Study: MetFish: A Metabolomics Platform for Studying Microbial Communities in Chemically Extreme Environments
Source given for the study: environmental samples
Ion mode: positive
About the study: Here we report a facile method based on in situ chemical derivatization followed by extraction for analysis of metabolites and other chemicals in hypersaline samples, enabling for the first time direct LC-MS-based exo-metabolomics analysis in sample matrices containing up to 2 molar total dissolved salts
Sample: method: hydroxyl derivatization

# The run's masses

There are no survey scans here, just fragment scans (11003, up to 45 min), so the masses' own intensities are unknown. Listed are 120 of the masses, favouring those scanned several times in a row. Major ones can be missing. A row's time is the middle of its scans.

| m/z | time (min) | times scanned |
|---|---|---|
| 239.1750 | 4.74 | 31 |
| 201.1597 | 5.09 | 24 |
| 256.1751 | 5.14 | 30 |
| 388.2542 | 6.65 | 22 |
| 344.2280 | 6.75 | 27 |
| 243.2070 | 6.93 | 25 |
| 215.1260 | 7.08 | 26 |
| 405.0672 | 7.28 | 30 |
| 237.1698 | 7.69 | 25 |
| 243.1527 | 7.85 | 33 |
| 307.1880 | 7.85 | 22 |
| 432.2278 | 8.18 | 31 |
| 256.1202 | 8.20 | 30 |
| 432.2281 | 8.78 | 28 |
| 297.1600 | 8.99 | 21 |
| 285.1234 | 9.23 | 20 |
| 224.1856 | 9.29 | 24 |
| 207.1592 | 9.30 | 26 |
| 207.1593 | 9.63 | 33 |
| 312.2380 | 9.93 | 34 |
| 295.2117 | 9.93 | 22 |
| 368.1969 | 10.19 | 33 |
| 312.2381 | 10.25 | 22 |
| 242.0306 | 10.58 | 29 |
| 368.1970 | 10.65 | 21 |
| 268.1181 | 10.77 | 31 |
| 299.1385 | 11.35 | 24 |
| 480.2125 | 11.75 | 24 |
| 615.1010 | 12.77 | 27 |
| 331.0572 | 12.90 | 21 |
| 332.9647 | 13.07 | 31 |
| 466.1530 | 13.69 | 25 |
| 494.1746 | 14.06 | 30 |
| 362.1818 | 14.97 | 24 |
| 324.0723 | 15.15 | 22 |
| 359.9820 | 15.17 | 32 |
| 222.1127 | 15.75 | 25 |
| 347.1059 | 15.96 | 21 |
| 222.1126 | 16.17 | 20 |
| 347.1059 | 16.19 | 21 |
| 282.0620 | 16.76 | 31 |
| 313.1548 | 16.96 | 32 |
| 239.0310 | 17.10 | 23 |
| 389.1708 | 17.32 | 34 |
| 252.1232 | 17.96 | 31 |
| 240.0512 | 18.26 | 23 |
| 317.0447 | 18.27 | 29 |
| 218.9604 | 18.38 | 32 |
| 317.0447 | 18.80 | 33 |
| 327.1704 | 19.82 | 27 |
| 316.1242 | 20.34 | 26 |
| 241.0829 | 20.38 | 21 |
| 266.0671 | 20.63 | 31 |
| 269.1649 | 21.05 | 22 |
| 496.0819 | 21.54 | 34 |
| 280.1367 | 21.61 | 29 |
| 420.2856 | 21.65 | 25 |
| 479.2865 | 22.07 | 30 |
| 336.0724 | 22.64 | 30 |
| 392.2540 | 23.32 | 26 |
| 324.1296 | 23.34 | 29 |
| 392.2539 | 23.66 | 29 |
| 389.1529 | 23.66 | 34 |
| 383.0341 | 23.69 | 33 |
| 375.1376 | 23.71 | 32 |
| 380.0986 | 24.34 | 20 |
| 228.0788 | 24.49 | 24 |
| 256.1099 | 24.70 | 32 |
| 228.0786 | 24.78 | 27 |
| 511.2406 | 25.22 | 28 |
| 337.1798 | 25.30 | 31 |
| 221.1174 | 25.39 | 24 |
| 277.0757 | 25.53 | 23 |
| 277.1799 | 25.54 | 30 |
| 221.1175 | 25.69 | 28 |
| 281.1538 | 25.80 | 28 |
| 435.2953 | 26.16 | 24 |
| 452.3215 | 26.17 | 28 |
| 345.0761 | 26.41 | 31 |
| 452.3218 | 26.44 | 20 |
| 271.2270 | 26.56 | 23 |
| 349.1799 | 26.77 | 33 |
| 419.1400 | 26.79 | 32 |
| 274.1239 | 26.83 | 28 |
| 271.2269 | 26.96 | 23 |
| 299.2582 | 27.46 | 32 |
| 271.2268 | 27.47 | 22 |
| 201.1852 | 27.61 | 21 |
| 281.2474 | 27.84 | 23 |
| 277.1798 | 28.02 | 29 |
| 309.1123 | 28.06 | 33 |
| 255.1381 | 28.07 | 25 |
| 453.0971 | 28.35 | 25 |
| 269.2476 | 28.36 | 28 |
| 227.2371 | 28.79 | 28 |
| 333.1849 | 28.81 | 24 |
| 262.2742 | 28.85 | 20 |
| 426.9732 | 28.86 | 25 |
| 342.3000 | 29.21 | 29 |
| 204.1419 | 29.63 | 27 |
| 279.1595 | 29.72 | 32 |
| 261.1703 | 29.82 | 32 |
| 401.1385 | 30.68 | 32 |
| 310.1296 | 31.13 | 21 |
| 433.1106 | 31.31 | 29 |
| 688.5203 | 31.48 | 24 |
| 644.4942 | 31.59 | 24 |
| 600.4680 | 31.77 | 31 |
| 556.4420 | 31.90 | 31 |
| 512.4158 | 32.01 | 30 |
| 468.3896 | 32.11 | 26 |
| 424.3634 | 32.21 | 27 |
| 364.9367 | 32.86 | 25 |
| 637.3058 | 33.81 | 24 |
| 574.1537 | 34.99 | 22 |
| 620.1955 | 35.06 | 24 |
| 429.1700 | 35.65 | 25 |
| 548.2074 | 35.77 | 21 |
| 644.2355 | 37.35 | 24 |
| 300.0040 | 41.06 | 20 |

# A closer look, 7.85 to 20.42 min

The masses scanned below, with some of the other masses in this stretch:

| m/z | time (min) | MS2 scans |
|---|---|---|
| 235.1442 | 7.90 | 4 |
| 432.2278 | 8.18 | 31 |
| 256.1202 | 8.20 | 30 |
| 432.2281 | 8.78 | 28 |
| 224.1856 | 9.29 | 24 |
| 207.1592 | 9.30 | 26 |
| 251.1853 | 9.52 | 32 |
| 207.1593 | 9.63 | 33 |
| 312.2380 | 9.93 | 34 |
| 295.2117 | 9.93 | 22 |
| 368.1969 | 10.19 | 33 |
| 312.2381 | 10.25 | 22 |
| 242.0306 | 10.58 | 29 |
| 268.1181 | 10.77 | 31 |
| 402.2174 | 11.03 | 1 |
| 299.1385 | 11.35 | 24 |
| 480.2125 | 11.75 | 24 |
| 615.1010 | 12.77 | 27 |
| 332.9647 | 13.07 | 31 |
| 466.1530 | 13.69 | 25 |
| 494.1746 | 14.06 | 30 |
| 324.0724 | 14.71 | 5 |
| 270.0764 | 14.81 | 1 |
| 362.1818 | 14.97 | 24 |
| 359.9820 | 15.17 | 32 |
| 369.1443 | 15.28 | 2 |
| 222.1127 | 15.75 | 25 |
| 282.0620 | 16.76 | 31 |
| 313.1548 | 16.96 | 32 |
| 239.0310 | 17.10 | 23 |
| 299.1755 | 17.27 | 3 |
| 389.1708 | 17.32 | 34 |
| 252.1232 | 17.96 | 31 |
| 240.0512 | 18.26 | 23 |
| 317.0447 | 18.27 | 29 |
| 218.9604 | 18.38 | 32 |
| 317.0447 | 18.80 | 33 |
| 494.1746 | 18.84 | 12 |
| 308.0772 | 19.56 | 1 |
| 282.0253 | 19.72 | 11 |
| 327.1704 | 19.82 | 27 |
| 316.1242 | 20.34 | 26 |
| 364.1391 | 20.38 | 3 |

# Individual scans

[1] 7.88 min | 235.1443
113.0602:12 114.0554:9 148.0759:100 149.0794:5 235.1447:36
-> C13H19N2O2+; most likely C13H18N2O2 as [M+H]+. No structure assigned.
Peaks: 235.1447 C13H19N2O2+ precursor; 148.0759 C9H10NO+ (loss of C4H9NO); 114.0554 C5H8NO2+; 113.0602 C6H9O2+
Chance of each structure for C13H18N2O2 [M+H]+: [4-(dimethylamino)phenyl]-morpholin-4-ylmethanone, CN(C)c1ccc(C(=O)N2CCOCC2)cc1, p=18%; [3-(dimethylamino)phenyl]-morpholin-4-ylmethanone, CN(C)c1cccc(C(=O)N2CCOCC2)c1, p=5%; other, p=77%

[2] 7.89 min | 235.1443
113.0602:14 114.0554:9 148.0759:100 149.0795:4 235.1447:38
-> C13H19N2O2+; most likely C13H18N2O2 as [M+H]+. No structure assigned.
Peaks: 235.1447 C13H19N2O2+ precursor; 148.0759 C9H10NO+ (loss of C4H9NO); 114.0554 C5H8NO2+; 113.0602 C6H9O2+
Chance of each structure for C13H18N2O2 [M+H]+: [4-(dimethylamino)phenyl]-morpholin-4-ylmethanone, CN(C)c1ccc(C(=O)N2CCOCC2)cc1, p=18%; [3-(dimethylamino)phenyl]-morpholin-4-ylmethanone, CN(C)c1cccc(C(=O)N2CCOCC2)c1, p=5%; other, p=77%

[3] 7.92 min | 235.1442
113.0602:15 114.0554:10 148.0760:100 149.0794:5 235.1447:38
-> C13H19N2O2+; most likely C13H18N2O2 as [M+H]+. No structure assigned.
Peaks: 235.1447 C13H19N2O2+ precursor; 148.0760 C9H10NO+ (loss of C4H9NO); 114.0554 C5H8NO2+; 113.0602 C6H9O2+
Chance of each structure for C13H18N2O2 [M+H]+: [4-(dimethylamino)phenyl]-morpholin-4-ylmethanone, CN(C)c1ccc(C(=O)N2CCOCC2)cc1, p=18%; [3-(dimethylamino)phenyl]-morpholin-4-ylmethanone, CN(C)c1cccc(C(=O)N2CCOCC2)c1, p=5%; other, p=77%

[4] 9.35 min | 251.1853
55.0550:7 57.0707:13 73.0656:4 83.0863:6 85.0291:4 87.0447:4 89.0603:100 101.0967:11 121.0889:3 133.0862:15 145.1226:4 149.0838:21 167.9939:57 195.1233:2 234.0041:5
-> Tentatively Tetraethyleneglycol monobutyl ether, CCCCOCCOCCOCCOCCO (C12H26O5, [M+H]+). Class: Organooxygen compounds.
Peaks: 133.0862 C6H13O3+; 101.0967 C6H13O+; 89.0603 C4H9O2+; 85.0291 C4H5O2+; 83.0863 C6H11+; 57.0707 C4H9+; 55.0550 C4H7+
Chance of each structure for C12H26O5 [M+H]+: Tetraethyleneglycol monobutyl ether, CCCCOCCOCCOCCOCCO, p=67%; other, p=33%

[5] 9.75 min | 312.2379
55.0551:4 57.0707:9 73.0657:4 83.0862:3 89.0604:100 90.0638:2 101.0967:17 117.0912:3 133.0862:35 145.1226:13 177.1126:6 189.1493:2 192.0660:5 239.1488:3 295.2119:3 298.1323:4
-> [M+NH4]+ of C14H30O6, probably 2-[2-[2-[2-(2-butoxyethoxy)ethoxy]ethoxy]ethoxy]ethanol, CCCCOCCOCCOCCOCCOCCO. Class: Organooxygen compounds.
Peaks: 145.1226 C8H17O2+ (*CCOCCOCCCC); 133.0862 C6H13O3+ (*CCOCCOCCO); 101.0967 C6H13O+ (*CCOCCCC); 89.0604 C4H9O2+ (*CCOCCO); 57.0707 C4H9+ (*CCCC); 55.0551 C4H7+
Chance of each structure for C14H30O6 [M+NH4]+: 2-[2-[2-[2-(2-butoxyethoxy)ethoxy]ethoxy]ethoxy]ethanol, CCCCOCCOCCOCCOCCOCCO, p=75%; other, p=25%

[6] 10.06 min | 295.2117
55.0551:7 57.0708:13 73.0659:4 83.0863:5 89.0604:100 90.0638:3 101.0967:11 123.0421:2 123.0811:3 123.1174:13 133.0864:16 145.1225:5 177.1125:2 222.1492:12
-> This mass peaks at the same time as that of scan 5, and the two masses fit one molecule, C14H30O6, as [M+NH4]+ there and [M+H]+ here. The ion is then C14H31O6+.
Peaks: 145.1225 C8H17O2+; 133.0864 C6H13O3+; 123.1174 C9H15+; 101.0967 C6H13O+; 89.0604 C4H9O2+; 83.0863 C6H11+; 73.0659 C4H9O+; 57.0708 C4H9+; 55.0551 C4H7+
Chance of each structure for C14H30O6 [M+H]+: 2-[2-[2-[2-(2-butoxyethoxy)ethoxy]ethoxy]ethoxy]ethanol, CCCCOCCOCCOCCOCCOCCO, p=50%; other, p=50%

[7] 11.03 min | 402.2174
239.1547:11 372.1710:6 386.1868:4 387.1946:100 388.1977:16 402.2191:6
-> No formula scored well. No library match.

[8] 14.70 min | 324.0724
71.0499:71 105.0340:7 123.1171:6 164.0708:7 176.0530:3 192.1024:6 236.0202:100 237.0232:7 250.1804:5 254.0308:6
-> By mass alone: 123.1171 C9H15+, 71.0499 C4H7O+. Candidate ion formulas, none certain: C14H14NO8+ 0.36. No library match.

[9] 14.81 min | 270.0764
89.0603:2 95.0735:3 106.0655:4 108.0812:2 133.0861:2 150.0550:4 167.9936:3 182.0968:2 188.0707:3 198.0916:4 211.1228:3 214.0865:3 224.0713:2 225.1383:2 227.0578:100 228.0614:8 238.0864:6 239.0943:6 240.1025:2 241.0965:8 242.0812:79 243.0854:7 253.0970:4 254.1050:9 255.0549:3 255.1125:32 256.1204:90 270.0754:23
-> Ion formula C15H12NO4+; adduct and structure open.

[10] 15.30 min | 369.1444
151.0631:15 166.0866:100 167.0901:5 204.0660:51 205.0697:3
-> Candidate ion formulas, none certain: C20H21N2O5+ 0.87. Top candidate: [M+H]+ of C20H20N2O5. If C20H21N2O5+: fragment formulas: 204.0660 C11H10NO3+, 166.0866 C9H12NO2+. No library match.

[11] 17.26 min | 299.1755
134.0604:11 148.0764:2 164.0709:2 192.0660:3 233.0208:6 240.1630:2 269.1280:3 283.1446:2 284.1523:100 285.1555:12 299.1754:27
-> Tentative composition C18H23N2O2+.

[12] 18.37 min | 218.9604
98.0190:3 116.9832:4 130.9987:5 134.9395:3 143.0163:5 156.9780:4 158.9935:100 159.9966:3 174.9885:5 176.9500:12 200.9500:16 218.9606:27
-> Tentative composition C7H7O2S3+.
Peaks: 218.9606 C7H7O2S3+ precursor; 200.9500 C7H5OS3+ (loss of H2O); 176.9500 C5H5OS3+ (loss of C2H2O); 174.9885 C6H7O2S2+ (loss of CS); 158.9935 C6H7OS2+ (loss of COS); 143.0163 C6H7O2S+ (loss of CS2); 130.9987 C5H7S2+ (loss of C2O2S)
Chance of each structure for C7H6O2S3 [M+H]+: CC(=O)c1sc(=S)sc1C(C)=O (in silico), p=12%; other, p=88%

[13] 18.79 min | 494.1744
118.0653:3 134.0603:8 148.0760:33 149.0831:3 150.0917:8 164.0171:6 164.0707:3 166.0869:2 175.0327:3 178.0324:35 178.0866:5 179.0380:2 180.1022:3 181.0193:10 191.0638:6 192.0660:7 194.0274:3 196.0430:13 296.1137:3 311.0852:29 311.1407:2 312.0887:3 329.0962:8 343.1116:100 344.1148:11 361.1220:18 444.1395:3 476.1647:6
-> Tentative composition C26H28N3O5S+.
Peaks: 361.1220 C24H15N3O+•; 343.1116 C24H13N3+•; 196.0430 C9H10NO2S+; 192.0660 C10H10NO3+; 178.0866 C10H12NO2+; 178.0324 C9H8NOS+; 164.0171 C8H6NOS+; 150.0917 C9H12NO+; 148.0760 C9H10NO+; 134.0603 C8H8NO+

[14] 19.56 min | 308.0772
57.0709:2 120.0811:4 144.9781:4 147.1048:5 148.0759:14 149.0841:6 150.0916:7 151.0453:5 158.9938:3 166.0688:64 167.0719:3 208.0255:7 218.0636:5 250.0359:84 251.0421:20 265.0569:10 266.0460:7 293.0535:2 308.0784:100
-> Tentative composition C15H18NO2S2+.
Peaks: 308.0784 C15H18NO2S2+ precursor; 250.0359 C12H12NOS2+ (loss of C3H6O); 218.0636 C12H12NOS+ (loss of C3H6OS); 208.0255 C10H10NS2+; 166.0688 C9H12NS+; 150.0916 C9H12NO+; 148.0759 C9H10NO+; 144.9781 C5H5OS2+; 120.0811 C8H10N+

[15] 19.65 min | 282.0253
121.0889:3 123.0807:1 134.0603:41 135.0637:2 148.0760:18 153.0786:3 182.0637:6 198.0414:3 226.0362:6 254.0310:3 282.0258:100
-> Candidate ion formulas, none certain: C12H12NO3S2+ 0.79. Top candidate: [M+H]+ of C12H11NO3S2. If C12H12NO3S2+: fragment formulas: 254.0310 C11H12NO2S2+, 226.0362 C10H12NOS2+, 198.0414 C9H12NS2+, 182.0637 C9H12NOS+, 148.0760 C9H10NO+, 134.0603 C8H8NO+. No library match.

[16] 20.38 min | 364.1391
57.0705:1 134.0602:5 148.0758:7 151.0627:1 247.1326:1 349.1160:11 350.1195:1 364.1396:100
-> By mass alone: 151.0627 C6H7N4O+, 57.0705 C4H9+. No formula scored well. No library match.

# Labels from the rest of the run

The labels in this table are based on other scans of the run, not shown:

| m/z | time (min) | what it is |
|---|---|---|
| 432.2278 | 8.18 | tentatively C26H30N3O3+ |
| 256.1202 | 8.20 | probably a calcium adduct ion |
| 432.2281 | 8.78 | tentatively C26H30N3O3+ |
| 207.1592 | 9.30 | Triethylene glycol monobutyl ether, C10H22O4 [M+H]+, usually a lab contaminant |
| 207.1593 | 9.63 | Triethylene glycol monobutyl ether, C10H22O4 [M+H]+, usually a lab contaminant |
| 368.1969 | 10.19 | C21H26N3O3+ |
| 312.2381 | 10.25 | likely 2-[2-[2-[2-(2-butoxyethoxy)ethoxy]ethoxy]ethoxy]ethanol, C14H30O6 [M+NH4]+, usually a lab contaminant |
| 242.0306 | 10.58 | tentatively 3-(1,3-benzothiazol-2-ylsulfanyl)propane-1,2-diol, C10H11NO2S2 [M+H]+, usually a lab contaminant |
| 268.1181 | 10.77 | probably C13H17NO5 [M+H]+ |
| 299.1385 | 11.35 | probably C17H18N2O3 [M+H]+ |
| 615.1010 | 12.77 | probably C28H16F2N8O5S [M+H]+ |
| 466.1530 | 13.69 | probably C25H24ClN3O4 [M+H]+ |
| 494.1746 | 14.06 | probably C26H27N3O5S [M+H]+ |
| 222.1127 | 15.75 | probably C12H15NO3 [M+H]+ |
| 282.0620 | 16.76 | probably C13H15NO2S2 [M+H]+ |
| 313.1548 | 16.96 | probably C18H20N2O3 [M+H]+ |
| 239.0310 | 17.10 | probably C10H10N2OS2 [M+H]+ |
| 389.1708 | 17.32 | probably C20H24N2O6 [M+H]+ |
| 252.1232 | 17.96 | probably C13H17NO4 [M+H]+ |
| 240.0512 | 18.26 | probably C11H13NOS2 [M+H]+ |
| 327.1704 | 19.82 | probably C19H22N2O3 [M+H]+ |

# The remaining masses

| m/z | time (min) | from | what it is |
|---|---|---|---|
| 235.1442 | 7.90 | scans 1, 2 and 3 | probably C13H18N2O2 [M+H]+ |
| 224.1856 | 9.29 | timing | probably [M+NH4]+ of the molecule that gives 207.1592 (Triethylene glycol monobutyl ether), usually a lab contaminant |
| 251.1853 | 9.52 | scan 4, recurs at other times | tentatively Tetraethyleneglycol monobutyl ether, C12H26O5 [M+H]+, usually a lab contaminant (perhaps background, or a peak's tail) |
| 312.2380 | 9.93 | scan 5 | likely 2-[2-[2-[2-(2-butoxyethoxy)ethoxy]ethoxy]ethoxy]ethanol, C14H30O6 [M+NH4]+, usually a lab contaminant |
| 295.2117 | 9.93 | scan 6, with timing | probably [M+H]+ of the molecule that gives 312.2380 (C14H30O6), usually a lab contaminant |
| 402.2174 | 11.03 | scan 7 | unknown |
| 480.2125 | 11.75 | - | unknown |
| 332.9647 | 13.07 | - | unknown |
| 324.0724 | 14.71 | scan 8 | unknown |
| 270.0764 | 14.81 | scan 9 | probably C15H12NO4+ |
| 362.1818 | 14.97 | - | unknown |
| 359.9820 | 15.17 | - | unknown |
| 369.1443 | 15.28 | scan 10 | unknown |
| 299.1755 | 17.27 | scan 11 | tentatively C18H23N2O2+ |
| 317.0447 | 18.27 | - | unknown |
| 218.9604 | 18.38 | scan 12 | tentatively C7H7O2S3+ |
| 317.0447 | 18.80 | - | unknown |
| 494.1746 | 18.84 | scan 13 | tentatively C26H28N3O5S+ |
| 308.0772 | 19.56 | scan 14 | tentatively C15H18NO2S2+ |
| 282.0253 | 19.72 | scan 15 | unknown |
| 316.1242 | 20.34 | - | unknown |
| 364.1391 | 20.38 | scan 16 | unknown |

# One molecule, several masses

- At 9.30 min, 2 masses probably come from one molecule, Triethylene glycol monobutyl ether (C10H22O4), usually a lab contaminant: 207.1592 [M+H]+ and 224.1856 [M+NH4]+.
- At 9.93 min, 2 masses probably come from one molecule, likely 2-[2-[2-[2-(2-butoxyethoxy)ethoxy]ethoxy]ethoxy]ethanol (C14H30O6), usually a lab contaminant: 312.2380 [M+NH4]+ and 295.2117 [M+H]+.